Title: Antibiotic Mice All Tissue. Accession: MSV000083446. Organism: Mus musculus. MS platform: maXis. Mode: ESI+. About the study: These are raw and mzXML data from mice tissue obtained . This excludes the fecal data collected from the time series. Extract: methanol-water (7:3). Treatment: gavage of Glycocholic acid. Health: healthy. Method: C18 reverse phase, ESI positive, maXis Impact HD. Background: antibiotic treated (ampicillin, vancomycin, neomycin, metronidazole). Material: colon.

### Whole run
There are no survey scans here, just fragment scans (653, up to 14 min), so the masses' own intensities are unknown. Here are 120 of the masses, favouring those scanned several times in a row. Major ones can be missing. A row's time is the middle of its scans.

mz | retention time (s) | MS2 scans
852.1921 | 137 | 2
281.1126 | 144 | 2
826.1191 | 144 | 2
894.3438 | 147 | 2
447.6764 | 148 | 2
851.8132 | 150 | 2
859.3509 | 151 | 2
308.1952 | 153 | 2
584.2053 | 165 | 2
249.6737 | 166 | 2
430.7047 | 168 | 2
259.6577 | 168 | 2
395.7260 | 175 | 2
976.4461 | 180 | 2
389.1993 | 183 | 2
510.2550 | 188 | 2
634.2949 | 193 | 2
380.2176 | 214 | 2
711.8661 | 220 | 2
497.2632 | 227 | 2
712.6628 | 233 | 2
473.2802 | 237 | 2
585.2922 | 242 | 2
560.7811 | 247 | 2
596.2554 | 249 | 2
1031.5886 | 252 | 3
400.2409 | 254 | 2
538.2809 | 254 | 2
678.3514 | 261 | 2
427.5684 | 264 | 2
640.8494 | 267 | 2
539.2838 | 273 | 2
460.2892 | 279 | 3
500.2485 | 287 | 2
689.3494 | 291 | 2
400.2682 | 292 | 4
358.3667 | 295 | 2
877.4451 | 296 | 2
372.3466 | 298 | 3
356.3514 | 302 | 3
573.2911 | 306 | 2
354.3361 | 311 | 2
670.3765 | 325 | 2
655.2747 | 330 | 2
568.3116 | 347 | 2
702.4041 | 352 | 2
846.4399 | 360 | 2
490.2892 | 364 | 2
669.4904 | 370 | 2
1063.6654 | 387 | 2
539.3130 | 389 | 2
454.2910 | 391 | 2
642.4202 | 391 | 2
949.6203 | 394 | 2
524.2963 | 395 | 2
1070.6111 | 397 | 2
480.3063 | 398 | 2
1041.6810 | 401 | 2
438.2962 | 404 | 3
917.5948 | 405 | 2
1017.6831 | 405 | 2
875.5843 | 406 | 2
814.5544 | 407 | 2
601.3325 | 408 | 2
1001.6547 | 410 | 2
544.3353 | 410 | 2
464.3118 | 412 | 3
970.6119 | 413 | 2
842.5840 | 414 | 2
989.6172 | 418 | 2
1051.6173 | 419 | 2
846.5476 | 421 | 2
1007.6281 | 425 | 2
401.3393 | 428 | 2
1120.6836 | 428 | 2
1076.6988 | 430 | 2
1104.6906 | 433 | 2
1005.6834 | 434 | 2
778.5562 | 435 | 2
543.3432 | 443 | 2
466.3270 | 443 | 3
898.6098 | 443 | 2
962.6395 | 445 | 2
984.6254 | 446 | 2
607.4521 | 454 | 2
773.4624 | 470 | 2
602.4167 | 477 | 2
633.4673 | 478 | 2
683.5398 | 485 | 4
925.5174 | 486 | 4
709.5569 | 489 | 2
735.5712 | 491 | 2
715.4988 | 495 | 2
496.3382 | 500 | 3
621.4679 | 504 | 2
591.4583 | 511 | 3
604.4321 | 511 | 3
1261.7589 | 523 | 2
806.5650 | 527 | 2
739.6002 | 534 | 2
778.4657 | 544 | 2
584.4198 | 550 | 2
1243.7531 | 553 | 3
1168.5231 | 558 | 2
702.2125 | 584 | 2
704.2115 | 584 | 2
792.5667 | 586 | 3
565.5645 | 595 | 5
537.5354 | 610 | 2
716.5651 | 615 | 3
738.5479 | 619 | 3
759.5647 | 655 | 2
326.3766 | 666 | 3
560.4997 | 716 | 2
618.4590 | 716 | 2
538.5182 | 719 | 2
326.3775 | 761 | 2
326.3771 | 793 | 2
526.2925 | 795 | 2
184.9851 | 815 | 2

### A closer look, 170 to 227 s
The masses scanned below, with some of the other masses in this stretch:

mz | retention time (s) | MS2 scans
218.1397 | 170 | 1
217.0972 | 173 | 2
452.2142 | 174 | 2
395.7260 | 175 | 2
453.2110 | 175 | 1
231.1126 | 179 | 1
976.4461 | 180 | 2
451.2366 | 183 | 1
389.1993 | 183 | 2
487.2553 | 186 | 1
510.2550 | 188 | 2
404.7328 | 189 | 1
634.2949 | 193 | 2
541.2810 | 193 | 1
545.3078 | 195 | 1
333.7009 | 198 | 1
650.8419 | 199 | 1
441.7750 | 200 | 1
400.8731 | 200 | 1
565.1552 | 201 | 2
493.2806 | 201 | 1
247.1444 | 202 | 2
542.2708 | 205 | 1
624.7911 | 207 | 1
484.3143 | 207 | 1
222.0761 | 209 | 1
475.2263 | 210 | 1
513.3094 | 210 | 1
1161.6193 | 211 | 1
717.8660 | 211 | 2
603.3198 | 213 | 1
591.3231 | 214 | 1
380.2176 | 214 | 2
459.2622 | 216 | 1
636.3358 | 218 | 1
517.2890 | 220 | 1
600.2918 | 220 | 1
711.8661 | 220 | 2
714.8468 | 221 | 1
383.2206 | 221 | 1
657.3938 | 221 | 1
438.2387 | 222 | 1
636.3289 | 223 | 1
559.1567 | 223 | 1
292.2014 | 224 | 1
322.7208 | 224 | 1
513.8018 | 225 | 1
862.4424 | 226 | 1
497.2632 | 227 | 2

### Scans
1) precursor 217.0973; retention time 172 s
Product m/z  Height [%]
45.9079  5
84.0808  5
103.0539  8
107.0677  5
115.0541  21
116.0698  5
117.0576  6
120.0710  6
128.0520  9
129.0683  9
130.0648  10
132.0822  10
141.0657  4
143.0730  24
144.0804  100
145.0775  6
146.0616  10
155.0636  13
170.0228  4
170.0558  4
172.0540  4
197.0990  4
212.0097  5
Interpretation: Ion formula probably C12H13N2O2+. Estimated probability 0.71.
Fragment ions:
- 103.0539 = C8H7+
- 115.0541 = C9H7+
- 130.0648 = C9H8N+
- 141.0657 = C6H9N2O2+
- 143.0730 = C10H9N+•
- 144.0804 = C10H10N+

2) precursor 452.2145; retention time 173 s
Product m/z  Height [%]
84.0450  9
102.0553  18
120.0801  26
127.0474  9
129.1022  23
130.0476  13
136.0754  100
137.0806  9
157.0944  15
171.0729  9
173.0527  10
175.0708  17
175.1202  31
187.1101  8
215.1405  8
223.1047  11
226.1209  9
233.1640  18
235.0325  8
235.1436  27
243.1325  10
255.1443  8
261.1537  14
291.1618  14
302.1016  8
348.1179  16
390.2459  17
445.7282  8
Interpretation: By mass alone: 129.1022 C6H13N2O+, 120.0801 C8H10N+, 102.0553 C4H8NO2+, 84.0450 C4H6NO+.

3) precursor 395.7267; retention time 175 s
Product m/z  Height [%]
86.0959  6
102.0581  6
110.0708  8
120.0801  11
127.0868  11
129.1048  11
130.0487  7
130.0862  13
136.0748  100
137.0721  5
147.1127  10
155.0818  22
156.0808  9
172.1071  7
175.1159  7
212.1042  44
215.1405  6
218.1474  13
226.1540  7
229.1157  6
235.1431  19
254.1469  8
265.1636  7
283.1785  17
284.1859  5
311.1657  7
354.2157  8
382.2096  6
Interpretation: By mass alone: 172.1071 C7H14N3O2+, 156.0808 C11H10N+, 147.1127 C6H15N2O2+, 130.0862 C6H12NO2+, 127.0868 C6H11N2O+, 120.0801 C8H10N+, 110.0708 C5H8N3+, 86.0959 C5H12N+.

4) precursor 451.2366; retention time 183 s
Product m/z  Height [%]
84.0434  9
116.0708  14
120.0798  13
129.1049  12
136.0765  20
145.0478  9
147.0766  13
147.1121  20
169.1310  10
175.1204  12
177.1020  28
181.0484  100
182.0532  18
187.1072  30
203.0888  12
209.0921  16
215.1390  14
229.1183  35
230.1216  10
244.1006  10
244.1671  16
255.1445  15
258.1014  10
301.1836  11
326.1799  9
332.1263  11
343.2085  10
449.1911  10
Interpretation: By mass alone: 147.1121 C6H15N2O2+, 147.0766 C5H11N2O3+, 116.0708 C5H10NO2+.

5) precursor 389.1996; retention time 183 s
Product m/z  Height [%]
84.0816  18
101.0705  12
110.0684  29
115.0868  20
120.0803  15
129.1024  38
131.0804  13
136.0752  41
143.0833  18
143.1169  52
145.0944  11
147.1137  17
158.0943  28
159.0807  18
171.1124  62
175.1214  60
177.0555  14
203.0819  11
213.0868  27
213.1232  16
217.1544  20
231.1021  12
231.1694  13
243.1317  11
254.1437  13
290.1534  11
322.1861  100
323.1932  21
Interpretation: By mass alone: 129.1024 C6H13N2O+, 120.0803 C8H10N+, 115.0868 C5H11N2O+, 101.0705 C4H9N2O+.

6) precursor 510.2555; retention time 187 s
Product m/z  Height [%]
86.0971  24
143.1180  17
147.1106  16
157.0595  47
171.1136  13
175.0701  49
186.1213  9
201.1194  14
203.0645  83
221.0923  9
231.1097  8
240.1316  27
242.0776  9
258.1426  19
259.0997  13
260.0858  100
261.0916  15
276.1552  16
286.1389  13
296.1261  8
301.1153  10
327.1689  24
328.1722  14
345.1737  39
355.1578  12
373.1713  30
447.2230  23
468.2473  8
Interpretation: By mass alone: 143.1180 C7H15N2O+, 86.0971 C5H12N+.

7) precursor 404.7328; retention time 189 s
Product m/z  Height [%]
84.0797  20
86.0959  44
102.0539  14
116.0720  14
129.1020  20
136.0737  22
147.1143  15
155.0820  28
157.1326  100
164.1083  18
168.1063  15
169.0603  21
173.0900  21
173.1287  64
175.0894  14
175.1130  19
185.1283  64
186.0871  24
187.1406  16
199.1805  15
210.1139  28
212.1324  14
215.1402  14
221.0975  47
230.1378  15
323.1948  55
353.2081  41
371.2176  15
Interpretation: By mass alone: 169.0603 C7H9N2O3+, 86.0959 C5H12N+.

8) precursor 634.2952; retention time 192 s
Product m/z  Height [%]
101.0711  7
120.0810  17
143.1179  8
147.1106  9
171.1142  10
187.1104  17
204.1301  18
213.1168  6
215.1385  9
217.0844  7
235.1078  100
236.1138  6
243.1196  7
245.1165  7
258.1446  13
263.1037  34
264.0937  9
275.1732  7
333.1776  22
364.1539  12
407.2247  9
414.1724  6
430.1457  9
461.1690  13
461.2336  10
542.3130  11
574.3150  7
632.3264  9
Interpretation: By mass alone: 143.1179 C7H15N2O+, 120.0810 C8H10N+, 101.0711 C4H9N2O+.

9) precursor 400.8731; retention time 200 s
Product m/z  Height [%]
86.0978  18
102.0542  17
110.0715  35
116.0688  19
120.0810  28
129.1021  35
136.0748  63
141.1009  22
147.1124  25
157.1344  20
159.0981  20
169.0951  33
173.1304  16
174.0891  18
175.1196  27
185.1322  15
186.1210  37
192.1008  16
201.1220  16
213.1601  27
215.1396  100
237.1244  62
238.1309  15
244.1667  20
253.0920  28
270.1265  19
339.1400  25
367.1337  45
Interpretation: By mass alone: 147.1124 C6H15N2O2+, 129.1021 C6H13N2O+, 120.0810 C8H10N+, 102.0542 C4H8NO2+.

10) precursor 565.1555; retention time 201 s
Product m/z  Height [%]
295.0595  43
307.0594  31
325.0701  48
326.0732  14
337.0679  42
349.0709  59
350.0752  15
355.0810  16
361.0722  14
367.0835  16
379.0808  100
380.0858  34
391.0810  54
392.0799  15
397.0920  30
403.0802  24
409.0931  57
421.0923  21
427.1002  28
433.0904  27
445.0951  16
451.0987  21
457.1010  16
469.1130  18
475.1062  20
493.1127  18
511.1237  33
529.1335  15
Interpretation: Composition C26H29O14+; not identified further.

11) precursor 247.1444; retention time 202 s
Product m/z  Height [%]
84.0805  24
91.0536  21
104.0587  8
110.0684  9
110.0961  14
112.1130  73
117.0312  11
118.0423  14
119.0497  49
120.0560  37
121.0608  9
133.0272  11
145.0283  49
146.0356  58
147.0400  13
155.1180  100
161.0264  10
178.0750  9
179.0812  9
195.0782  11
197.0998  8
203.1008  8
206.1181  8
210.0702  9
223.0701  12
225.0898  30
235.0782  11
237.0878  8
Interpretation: By mass alone: 155.1180 C8H15N2O+, 110.0961 C7H12N+, 91.0536 C7H7+, 84.0805 C5H10N+.

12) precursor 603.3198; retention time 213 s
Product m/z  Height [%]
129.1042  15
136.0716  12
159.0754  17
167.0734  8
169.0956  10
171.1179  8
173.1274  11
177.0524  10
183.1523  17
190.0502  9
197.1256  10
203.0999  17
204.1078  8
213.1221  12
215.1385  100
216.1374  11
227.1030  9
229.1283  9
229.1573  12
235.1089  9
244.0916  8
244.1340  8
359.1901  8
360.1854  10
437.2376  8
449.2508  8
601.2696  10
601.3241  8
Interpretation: By mass alone: 159.0754 C6H11N2O3+.

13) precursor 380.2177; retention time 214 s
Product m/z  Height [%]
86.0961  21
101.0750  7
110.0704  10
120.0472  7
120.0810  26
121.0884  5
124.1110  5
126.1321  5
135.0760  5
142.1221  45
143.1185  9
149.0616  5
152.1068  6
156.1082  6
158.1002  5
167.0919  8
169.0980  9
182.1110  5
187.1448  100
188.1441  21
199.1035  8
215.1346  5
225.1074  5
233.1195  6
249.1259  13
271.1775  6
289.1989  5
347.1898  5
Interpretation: Tentatively Thr-Ile-Phe, CCC(C)C(NC(=O)C(N)C(C)O)C(=O)NC(Cc1ccccc1)C(=O)O or a related isomer (C19H29N3O5, [M+H]+). Estimated probability 0.52. Class: Polypeptides.
Possible structures for C19H29N3O5 [M+H]+ (probability):
- 0.07 Thr-Ile-Phe, CCC(C)C(NC(=O)C(N)C(C)O)C(=O)NC(Cc1ccccc1)C(=O)O
- 0.05 Ile-Thr-Phe, CCC(C)C(N)C(=O)NC(C(=O)NC(Cc1ccccc1)C(=O)O)C(C)O
- 0.04 Leu-Thr-Phe, CC(C)CC(N)C(=O)NC(C(=O)NC(Cc1ccccc1)C(=O)O)C(C)O
- 0.04 Thr-Leu-Phe, CC(C)CC(NC(=O)C(N)C(C)O)C(=O)NC(Cc1ccccc1)C(=O)O
- 0.80 something else
Fragment ions:
- 86.0961 = C5H12N+
- 110.0704 = C5H8N3+
- 120.0810 = C8H10N+
- 124.1110 = C8H14N+
- 135.0760 = C4H11N2O3+
- 142.1221 = C8H16NO+
- 143.1185 = C7H15N2O+
- 152.1068 = C9H14NO+
- 167.0919 = C6H15O5+
- 187.1448 = C9H19N2O2+
- 188.1441 = C13H18N+

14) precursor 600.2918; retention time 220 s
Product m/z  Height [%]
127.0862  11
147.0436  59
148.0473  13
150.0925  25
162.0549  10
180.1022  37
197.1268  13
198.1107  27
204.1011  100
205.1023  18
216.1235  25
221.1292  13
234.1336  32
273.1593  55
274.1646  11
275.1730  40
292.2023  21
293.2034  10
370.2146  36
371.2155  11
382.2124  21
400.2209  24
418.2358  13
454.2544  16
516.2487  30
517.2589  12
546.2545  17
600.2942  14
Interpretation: Ion C31H42N3O9+, likely [M+H]+ of C31H41N3O9; structure open. Estimated probability 0.89.
Possible structures for C31H41N3O9 [M+H]+ (probability):
- 0.14 O=C(C=Cc1ccc(O)cc1)NCCCN(CCCCNCC(=O)C(O)C(O)C(O)CO)C(=O)C=Cc1ccc(O)cc1 (in silico)
- 0.86 something else
Fragment ions:
- 127.0862 = C6H11N2O+
- 147.0436 = C9H7O2+
- 162.0549 = C9H8NO2+
- 180.1022 = C10H14NO2+
- 204.1011 = C12H14NO2+
- 216.1235 = C10H18NO4+
- 221.1292 = C12H17N2O2+
- 234.1336 = C10H20NO5+
- 273.1593 = C16H21N2O2+
- 292.2023 = C16H26N3O2+
- 370.2146 = C26H28NO+
- 382.2124 = C22H28N3O3+
- 400.2209 = C22H30N3O4+
- 418.2358 = C27H32NO3+
- 454.2544 = C22H36N3O7+
- 516.2487 = C30H34N3O5+
- 517.2589 = C30H35N3O5+•
- 546.2545 = C28H38N2O9+•
- 600.2942 = C31H42N3O9+ (precursor)

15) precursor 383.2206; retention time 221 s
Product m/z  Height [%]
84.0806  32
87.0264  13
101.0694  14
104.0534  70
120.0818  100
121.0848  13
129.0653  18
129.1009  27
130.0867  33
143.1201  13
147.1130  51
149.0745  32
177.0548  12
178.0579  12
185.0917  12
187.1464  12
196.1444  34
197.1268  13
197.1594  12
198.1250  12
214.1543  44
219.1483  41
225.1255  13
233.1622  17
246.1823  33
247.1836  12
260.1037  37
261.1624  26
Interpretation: By mass alone: 130.0867 C6H12NO2+, 129.0653 C5H9N2O2+, 84.0806 C5H10N+.

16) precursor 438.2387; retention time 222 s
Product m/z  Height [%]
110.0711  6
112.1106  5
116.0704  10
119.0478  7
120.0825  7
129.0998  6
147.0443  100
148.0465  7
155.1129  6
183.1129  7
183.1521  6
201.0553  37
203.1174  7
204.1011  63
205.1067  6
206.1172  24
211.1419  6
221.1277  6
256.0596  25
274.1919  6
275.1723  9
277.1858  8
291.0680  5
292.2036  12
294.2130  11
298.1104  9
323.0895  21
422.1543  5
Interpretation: Tentatively Dicoumaroyl Spermidine, O=C(C=Cc1ccc(O)cc1)NCCCCNCCCNC(=O)C=Cc1ccc(O)cc1 or a related isomer (C25H31N3O4, [M+H]+). Estimated probability 0.57.
Possible structures for C25H31N3O4 [M+H]+ (probability):
- 0.26 Dicoumaroyl Spermidine, O=C(C=Cc1ccc(O)cc1)NCCCCNCCCNC(=O)C=Cc1ccc(O)cc1
- 0.11 O=C1CC(c2ccc(O)cc2)NCCCN(C(=O)C=Cc2ccc(O)cc2)CCCCN1
- 0.03 O=C1CC(c2ccc(O)cc2)NCCCCN(C(=O)C=Cc2ccc(O)cc2)CCCN1 (in silico)
- 0.60 something else
Fragment ions:
- 110.0711 = C5H8N3+
- 116.0704 = C5H10NO2+
- 147.0443 = C9H7O2+
- 183.1129 = C9H15N2O2+
- 201.0553 = C12H9O3+
- 203.1174 = C12H15N2O+
- 204.1011 = C12H14NO2+
- 206.1172 = C12H16NO2+
- 221.1277 = C12H17N2O2+
- 256.0596 = C14H10NO4+
- 274.1919 = C16H24N3O+
- 292.2036 = C18H28O3+•

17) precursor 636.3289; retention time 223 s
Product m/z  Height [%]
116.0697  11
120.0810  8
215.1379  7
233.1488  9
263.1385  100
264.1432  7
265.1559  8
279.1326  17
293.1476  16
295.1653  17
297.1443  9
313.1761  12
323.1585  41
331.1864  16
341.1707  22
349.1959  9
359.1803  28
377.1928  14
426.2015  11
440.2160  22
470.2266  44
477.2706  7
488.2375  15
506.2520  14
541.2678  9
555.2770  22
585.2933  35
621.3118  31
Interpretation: By mass alone: 120.0810 C8H10N+, 116.0697 C5H10NO2+.

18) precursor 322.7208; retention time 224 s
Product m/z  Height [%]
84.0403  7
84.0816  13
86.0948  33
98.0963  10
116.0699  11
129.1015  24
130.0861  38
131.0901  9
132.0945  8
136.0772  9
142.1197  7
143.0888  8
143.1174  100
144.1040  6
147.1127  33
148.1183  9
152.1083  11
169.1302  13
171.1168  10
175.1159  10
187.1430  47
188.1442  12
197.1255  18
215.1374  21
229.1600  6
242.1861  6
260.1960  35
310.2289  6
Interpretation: By mass alone: 116.0699 C5H10NO2+, 98.0963 C6H12N+.

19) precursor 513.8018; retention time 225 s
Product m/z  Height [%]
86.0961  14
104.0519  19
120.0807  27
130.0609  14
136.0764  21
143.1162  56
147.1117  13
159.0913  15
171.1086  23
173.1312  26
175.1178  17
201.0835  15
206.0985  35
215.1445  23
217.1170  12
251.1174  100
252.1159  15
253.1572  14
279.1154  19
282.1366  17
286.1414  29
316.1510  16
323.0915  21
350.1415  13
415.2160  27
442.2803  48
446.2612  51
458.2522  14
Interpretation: By mass alone: 159.0913 C10H11N2+, 120.0807 C8H10N+, 86.0961 C5H12N+.

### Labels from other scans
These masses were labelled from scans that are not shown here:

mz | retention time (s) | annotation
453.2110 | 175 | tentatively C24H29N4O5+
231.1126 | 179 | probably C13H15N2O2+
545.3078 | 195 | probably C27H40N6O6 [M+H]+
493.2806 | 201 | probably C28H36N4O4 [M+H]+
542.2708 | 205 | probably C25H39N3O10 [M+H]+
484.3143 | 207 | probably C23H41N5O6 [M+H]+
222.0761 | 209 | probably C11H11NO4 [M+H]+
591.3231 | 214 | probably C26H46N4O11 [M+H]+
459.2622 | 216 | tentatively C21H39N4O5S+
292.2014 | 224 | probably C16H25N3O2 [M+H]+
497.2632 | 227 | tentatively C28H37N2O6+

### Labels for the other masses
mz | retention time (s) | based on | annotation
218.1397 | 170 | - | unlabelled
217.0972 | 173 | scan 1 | tentatively C12H13N2O2+
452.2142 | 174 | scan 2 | unlabelled
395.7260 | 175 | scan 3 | unlabelled
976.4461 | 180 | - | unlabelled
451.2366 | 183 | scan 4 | unlabelled
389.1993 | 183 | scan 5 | unlabelled
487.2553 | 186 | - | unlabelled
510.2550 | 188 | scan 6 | unlabelled
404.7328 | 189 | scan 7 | unlabelled
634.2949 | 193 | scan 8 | unlabelled
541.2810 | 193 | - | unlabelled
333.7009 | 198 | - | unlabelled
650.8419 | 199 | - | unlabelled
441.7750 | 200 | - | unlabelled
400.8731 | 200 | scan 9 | unlabelled
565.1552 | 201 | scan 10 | probably C26H29O14+
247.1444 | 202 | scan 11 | unlabelled
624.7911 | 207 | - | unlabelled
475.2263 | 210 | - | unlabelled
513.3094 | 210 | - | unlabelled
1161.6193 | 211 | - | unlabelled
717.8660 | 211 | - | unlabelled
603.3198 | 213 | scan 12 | unlabelled
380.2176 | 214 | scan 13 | tentatively Thr-Ile-Phe or an isomer, C19H29N3O5 [M+H]+
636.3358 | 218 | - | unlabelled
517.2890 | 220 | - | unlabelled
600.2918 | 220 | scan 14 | probably C31H41N3O9 [M+H]+
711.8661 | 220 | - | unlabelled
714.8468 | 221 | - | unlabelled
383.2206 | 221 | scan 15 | unlabelled
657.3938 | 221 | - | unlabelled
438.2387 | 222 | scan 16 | tentatively Dicoumaroyl Spermidine or an isomer, C25H31N3O4 [M+H]+
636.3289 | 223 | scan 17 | unlabelled
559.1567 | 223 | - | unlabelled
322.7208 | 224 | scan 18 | unlabelled
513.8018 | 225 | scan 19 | unlabelled
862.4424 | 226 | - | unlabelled